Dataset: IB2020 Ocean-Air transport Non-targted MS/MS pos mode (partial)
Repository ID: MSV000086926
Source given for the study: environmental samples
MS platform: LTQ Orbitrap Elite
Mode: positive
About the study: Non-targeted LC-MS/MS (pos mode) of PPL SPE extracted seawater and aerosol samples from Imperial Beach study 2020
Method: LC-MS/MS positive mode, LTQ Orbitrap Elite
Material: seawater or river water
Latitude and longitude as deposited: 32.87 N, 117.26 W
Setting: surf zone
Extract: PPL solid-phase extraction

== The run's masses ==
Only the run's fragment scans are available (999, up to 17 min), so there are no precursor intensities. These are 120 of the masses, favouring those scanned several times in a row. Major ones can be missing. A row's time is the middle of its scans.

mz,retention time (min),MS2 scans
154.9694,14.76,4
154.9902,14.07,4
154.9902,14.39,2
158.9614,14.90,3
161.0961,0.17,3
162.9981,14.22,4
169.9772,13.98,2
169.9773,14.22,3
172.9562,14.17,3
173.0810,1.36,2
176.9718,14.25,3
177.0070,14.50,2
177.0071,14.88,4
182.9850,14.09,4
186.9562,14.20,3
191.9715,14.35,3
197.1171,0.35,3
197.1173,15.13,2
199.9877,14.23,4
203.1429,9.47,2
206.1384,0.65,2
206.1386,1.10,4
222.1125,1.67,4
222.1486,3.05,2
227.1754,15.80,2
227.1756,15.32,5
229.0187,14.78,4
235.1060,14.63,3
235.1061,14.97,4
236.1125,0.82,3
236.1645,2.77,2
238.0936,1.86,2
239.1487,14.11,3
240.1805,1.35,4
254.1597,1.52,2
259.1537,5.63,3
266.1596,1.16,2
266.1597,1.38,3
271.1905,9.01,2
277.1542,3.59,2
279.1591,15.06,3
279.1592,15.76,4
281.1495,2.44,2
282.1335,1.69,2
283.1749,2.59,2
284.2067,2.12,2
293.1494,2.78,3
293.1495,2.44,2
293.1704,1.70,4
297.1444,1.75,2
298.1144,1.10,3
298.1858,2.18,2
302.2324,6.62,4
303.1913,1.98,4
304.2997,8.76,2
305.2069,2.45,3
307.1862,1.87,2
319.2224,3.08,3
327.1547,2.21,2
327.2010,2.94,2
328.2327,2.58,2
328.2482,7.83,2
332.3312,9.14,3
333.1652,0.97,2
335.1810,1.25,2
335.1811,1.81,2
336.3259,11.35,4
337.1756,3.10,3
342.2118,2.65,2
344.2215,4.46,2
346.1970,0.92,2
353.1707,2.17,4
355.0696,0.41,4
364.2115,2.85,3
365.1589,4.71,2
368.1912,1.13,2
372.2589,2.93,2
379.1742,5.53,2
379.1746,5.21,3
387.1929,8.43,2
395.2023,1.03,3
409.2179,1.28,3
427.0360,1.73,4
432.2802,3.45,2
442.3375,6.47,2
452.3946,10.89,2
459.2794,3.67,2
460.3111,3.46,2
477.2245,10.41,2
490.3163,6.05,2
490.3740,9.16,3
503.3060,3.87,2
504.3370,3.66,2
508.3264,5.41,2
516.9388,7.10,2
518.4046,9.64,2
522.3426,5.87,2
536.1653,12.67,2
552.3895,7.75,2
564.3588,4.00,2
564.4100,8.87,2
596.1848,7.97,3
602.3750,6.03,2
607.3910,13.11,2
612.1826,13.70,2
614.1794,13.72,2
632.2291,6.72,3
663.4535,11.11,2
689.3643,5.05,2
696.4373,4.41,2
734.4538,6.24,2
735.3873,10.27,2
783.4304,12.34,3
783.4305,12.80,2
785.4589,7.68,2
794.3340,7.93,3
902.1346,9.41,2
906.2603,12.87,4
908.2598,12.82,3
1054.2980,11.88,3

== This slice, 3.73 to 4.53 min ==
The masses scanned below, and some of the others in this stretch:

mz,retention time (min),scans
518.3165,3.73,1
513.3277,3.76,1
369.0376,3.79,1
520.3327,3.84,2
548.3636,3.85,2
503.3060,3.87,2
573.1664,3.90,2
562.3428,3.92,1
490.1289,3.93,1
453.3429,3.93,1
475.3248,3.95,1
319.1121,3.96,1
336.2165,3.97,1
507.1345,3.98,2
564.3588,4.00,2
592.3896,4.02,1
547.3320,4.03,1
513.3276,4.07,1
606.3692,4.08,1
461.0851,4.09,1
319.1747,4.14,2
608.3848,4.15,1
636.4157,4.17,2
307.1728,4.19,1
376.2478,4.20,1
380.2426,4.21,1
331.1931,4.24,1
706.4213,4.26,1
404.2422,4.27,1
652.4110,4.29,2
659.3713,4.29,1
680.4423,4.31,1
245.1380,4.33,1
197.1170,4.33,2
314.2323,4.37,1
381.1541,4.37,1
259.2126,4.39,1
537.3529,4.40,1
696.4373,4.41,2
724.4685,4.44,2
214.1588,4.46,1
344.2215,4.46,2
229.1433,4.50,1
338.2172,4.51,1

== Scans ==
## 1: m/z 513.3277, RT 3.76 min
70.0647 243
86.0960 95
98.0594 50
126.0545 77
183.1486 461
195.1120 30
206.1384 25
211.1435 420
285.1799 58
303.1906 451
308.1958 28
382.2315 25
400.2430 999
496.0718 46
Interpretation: C25H45N4O7+; most likely C25H44N4O7 as [M+H]+. No structure assigned. Estimated probability 0.97. Likely class: Polypeptides.

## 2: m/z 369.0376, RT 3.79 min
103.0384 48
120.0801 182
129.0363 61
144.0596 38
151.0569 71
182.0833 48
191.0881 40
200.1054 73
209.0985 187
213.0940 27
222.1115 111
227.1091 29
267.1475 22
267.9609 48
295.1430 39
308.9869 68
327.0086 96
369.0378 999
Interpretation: Low-mass fragments fit 120.0801 C8H10N+, 103.0384 C4H7O3+. Possible markers: 120.0801 (phenylalanine immonium). Formula: undetermined. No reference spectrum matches.

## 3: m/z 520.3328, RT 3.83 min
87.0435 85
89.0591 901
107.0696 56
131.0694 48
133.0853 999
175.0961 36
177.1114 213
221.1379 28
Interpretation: undecaethylene glycol, C22H46O12, [M+NH4]+, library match (level 2). SMILES OCCOCCOCCOCCOCCOCCOCCOCCOCCOCCOCCO

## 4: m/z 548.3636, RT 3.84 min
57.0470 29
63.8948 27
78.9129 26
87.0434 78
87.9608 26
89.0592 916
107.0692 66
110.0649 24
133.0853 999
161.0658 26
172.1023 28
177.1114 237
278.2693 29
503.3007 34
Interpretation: C24H54NO12+; most likely C24H50O12 as [M+NH4]+. No structure assigned. Estimated probability 0.94. Likely class: Organooxygen compounds.
Structure candidates for C24H50O12 [M+NH4]+, most likely first: CCOCCOCCOCCOCCOCCOCCOCCOCCOCCOCCOCCO (in silico), p=0.13; none of these, p=0.87

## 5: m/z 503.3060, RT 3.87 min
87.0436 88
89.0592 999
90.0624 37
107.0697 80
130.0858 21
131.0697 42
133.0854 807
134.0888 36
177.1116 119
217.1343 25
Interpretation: Appears at about the same time as scan 3, and the two masses fit one molecule, C22H46O12, as [M+NH4]+ there and [M+H]+ here. Level 2: undecaethylene glycol | C22H46O12 | [M+H]+ | OCCOCCOCCOCCOCCOCCOCCOCCOCCOCCOCCO. Compound class: Organic oxygen compounds > Organooxygen compounds.

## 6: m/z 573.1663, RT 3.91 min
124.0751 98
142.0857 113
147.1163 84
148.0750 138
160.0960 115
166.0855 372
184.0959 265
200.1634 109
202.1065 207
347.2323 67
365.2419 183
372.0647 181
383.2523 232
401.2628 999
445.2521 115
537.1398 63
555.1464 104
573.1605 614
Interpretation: Low-mass fragments fit 166.0855 C9H12NO2+, 160.0960 C7H14NO3+, 147.1163 C11H15+, 142.0857 C7H12NO2+, 124.0751 C7H10NO+. Formula: undetermined. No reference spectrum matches.

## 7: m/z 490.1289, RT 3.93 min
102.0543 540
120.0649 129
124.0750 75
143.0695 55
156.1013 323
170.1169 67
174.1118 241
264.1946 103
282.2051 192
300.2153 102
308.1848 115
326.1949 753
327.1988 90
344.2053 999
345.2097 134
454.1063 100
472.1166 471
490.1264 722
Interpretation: Precursor loses H2O to 472.1166, 2 H2O to 454.1063. Low-mass fragments fit 174.1118 C8H16NO3+, 156.1013 C8H14NO2+, 124.0750 C7H10NO+, 120.0649 C4H10NO3+, 102.0543 C4H8NO2+. Formula: undetermined. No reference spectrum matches.

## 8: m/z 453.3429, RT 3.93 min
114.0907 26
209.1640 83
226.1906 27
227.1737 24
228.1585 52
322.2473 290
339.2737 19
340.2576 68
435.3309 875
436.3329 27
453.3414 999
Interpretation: Precursor loses H2O to 435.3309. [M+H]+ of C24H44N4O4; best candidate, uncertain: O=C1CCCCCNC(=O)CCCCCNC(=O)CCCCCNC(=O)CCCCCN1. Estimated probability 0.65. Likely class: Lactams.
Structure candidates for C24H44N4O4 [M+H]+, most likely first: O=C1CCCCCNC(=O)CCCCCNC(=O)CCCCCNC(=O)CCCCCN1, p=0.65; none of these, p=0.35

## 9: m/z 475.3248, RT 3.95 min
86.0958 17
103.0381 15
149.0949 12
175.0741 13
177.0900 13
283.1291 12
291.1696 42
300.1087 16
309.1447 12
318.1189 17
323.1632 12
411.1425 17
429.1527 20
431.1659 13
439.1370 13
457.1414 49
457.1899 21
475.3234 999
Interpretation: Comes out with scan 8, and together they fit one molecule, C24H44N4O4, as [M+H]+ there and [M+Na]+ here. The ion is then C24H44N4NaO4+.

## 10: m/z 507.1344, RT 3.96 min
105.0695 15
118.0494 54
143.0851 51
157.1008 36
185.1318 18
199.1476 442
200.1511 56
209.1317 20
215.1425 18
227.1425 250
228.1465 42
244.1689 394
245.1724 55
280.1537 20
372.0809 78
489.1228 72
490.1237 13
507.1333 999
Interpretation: Precursor loses H2O to 489.1228. Low-mass fragments fit 157.1008 C12H13+, 143.0851 C11H11+, 118.0494 C4H8NO3+. Formula: undetermined. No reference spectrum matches.

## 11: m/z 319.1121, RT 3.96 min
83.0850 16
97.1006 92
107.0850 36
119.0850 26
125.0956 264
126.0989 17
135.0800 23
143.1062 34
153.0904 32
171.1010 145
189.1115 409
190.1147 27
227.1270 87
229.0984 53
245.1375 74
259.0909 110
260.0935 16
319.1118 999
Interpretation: Precursor loses C2H4O2 to 259.0909. Low-mass fragments fit 153.0904 C9H13O2+, 125.0956 C8H13O+, 119.0850 C9H11+, 107.0850 C8H11+, 97.1006 C7H13+. Formula: undetermined. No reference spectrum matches.

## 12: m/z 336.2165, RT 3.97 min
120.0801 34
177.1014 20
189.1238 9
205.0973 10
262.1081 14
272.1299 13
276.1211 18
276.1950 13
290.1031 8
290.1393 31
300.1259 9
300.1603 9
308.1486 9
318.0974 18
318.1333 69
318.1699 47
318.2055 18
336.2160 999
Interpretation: Likely calcium adduct ion: CaC13H34N3O4+. Estimated probability 0.62.

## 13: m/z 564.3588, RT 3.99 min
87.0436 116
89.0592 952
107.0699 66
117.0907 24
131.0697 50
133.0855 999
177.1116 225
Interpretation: Formula C24H50O13, ion [M+NH4]+. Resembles dodecaethylene glycol (C(O)COCCOCCOCCOCCOCCOCCOCCOCCOCCOCCOCCO) but not peak for peak; possibly an isomer. (Organic oxygen compounds / Organooxygen compounds)

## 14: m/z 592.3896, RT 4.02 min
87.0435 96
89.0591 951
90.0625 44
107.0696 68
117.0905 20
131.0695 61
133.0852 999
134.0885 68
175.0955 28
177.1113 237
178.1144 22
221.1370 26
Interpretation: C26H58NO13+; most likely C26H54O13 as [M+NH4]+. No structure assigned. Estimated probability 0.77. Likely class: Organooxygen compounds.
Structure candidates for C26H54O13 [M+NH4]+, most likely first: CCOCCOCCOCCOCCOCCOCCOCCOCCOCCOCCOCCOCCO, p=0.43; OCCOCCOCCOCCOCCOCCCCOCCOCCOCCOCCOCCOCCO, p=0.05; none of these, p=0.52

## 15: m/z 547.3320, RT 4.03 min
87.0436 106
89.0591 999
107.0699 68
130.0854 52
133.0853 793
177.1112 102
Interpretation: Comes out with scan 13, and the two masses fit one molecule, C24H50O13, as [M+NH4]+ there and [M+H]+ here. [M+H]+ of C24H50O13, probably dodecaethylene glycol, OCCOCCOCCOCCOCCOCCOCCOCCOCCOCCOCCOCCO. Estimated probability 0.84.
Structure candidates for C24H50O13 [M+H]+, most likely first: dodecaethylene glycol, OCCOCCOCCOCCOCCOCCOCCOCCOCCOCCOCCOCCO, p=0.84; none of these, p=0.16

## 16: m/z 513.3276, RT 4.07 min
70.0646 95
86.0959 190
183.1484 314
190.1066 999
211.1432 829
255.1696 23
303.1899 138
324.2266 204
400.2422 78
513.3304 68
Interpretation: Best formula C23H46F2N4O4S as [M+H]+; not identified further.

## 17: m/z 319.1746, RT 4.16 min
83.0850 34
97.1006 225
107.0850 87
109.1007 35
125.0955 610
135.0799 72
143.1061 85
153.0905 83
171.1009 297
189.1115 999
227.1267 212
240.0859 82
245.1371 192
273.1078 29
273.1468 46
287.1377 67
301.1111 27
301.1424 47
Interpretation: Ion formula probably C15H27O7+.

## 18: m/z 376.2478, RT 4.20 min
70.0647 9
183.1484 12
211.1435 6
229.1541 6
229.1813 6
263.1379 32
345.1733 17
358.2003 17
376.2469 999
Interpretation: Ion formula probably C22H34NO4+. This scan alone may not settle the call.

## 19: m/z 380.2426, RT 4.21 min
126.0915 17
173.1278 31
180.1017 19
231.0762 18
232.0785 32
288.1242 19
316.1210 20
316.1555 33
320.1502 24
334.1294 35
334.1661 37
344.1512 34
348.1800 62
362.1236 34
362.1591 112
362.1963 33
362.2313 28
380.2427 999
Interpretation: Precursor loses H2O to 362.2313. Low-mass fragments fit 173.1278 C8H17N2O2+. Formula: undetermined. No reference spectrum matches.

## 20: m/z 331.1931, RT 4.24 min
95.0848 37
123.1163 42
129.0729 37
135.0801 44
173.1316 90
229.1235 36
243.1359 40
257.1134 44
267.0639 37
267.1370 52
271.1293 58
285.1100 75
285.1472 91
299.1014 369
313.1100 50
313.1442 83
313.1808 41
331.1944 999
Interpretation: Precursor loses H2O to 313.1808. Low-mass fragments fit 173.1316 C13H17+, 123.1163 C9H15+, 95.0848 C7H11+. Formula: undetermined. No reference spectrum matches.

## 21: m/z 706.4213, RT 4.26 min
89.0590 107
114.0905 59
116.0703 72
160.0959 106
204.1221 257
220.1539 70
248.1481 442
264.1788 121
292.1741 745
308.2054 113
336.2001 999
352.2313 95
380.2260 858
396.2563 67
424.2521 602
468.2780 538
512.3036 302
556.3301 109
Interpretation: Ion formula probably C31H64NO16+. This ion alone may not settle the call. Estimated probability 0.60.

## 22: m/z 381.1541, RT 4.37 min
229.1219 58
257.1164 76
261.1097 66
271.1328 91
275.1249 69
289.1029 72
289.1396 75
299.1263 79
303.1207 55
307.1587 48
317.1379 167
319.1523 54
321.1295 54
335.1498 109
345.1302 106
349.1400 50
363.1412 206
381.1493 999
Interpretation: Precursor loses H2O to 363.1412, CH2O2 + H2O to 317.1379. Formula: undetermined. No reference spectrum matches.

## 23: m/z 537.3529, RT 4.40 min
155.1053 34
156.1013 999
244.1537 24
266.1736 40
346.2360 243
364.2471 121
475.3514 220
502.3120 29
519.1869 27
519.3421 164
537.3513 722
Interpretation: Ion formula probably C29H49N2O7+. Estimated probability 0.85.

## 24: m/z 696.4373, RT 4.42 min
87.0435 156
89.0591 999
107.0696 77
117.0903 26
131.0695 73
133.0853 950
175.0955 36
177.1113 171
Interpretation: [M+NH4]+ of C30H62O16, probably HO-PEG15-OH, OCCOCCOCCOCCOCCOCCOCCOCCOCCOCCOCCOCCOCCOCCOCCO. Estimated probability 0.89. Likely class: Organooxygen compounds.
Structure candidates for C30H62O16 [M+NH4]+, most likely first: HO-PEG15-OH, OCCOCCOCCOCCOCCOCCOCCOCCOCCOCCOCCOCCOCCOCCOCCO, p=0.89; none of these, p=0.11

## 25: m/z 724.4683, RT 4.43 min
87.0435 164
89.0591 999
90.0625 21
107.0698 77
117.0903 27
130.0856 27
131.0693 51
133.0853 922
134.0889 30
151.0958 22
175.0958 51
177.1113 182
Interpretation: Ion formula probably C32H70NO16+. Estimated probability 0.59.
Structure candidates for C32H66O16 [M+NH4]+, most likely first: OCCOCCOCCOCCOCCOCCOCCOCCCCOCCOCCOCCOCCOCCOCCOCCO (in silico), p=0.11; CCOCCOCCOCCOCCOCCOCCOCCOCCOCCOCCOCCOCCOCCOCCOCCO, p=0.04; none of these, p=0.85

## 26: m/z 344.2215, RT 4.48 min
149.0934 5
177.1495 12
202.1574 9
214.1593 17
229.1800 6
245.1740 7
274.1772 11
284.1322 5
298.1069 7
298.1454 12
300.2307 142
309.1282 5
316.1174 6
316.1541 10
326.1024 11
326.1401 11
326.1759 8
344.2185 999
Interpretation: Precursor loses CO2 to 300.2307. Ion formula C21H30NO3+; adduct and structure open. This scan alone may not settle the call. Estimated probability 0.98.

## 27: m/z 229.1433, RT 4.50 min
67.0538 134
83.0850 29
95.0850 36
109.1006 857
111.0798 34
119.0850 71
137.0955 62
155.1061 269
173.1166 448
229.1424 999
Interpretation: C12H21O4+; most likely C12H20O4 as [M+H]+. No structure assigned. Estimated probability 0.94.

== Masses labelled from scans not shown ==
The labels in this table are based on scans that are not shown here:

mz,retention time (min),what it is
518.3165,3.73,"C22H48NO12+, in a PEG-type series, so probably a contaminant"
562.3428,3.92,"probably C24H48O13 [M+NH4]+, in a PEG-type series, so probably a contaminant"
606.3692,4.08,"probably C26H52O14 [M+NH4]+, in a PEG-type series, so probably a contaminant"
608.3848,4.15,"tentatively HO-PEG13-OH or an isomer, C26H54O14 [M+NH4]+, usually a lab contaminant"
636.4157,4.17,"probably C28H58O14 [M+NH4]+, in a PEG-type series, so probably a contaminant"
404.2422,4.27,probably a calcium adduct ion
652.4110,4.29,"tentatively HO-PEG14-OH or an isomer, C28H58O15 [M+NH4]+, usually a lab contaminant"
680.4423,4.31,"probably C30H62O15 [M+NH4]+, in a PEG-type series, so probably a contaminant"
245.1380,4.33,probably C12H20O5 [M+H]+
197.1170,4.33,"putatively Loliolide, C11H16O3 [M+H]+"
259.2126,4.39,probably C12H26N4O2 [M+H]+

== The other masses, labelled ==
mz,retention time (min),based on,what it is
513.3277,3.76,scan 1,probably C25H44N4O7 [M+H]+
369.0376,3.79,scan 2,no label
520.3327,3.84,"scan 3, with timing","probably [M+NH4]+ of the molecule that gives 503.3060 (putatively undecaethylene glycol), usually a lab contaminant"
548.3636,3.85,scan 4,"probably C24H50O12 [M+NH4]+, in a PEG-type series, so probably a contaminant"
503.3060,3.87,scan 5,"putatively undecaethylene glycol, C22H46O12 [M+H]+, usually a lab contaminant"
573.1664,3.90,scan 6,no label
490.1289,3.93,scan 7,no label
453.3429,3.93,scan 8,"tentatively O=C1CCCCCNC(=O)CCCCCNC(=O)CCCCCNC(=O)CCCCCN1, C24H44N4O4 [M+H]+, usually a lab contaminant"
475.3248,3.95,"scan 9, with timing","probably [M+Na]+ of the molecule that gives 453.3429 (tentatively O=C1CCCCCNC(=O)CCCCCNC(=O)CCCCCNC(=O)CCCCCN1), usually a lab contaminant"
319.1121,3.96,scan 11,no label
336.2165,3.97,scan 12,probably a calcium adduct ion
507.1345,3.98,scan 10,no label
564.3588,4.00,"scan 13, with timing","probably [M+NH4]+ of the molecule that gives 547.3320 (likely dodecaethylene glycol), usually a lab contaminant"
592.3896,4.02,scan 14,"probably C26H54O13 [M+NH4]+, in a PEG-type series, so probably a contaminant"
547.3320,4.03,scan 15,"likely dodecaethylene glycol, C24H50O13 [M+H]+, usually a lab contaminant"
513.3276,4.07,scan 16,probably C23H46F2N4O4S [M+H]+
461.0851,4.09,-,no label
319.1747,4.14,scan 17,tentatively C15H27O7+
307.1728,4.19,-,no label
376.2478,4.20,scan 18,tentatively C22H34NO4+
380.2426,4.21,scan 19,no label
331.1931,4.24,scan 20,no label
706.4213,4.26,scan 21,tentatively C31H64NO16+
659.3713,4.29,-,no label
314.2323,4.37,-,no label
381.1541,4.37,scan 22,no label
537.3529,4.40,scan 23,tentatively C29H49N2O7+
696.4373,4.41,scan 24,"likely HO-PEG15-OH, C30H62O16 [M+NH4]+, usually a lab contaminant"
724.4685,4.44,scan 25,"tentatively C32H70NO16+, in a PEG-type series, so probably a contaminant"
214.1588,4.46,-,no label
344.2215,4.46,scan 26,probably C21H30NO3+
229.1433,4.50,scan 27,probably C12H20O4 [M+H]+
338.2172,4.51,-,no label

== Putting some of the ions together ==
- At 3.87 min, 2 masses probably come from one molecule, putatively undecaethylene glycol (C22H46O12), usually a lab contaminant: 503.3060 [M+H]+ and 520.3327 [M+NH4]+.
- At 3.93 min, 2 masses probably come from one molecule, tentatively O=C1CCCCCNC(=O)CCCCCNC(=O)CCCCCNC(=O)CCCCCN1 (C24H44N4O4), usually a lab contaminant: 453.3429 [M+H]+ and 475.3248 [M+Na]+.
- At 4.03 min, 2 masses probably come from one molecule, likely dodecaethylene glycol (C24H50O13), usually a lab contaminant: 547.3320 [M+H]+ and 564.3588 [M+NH4]+.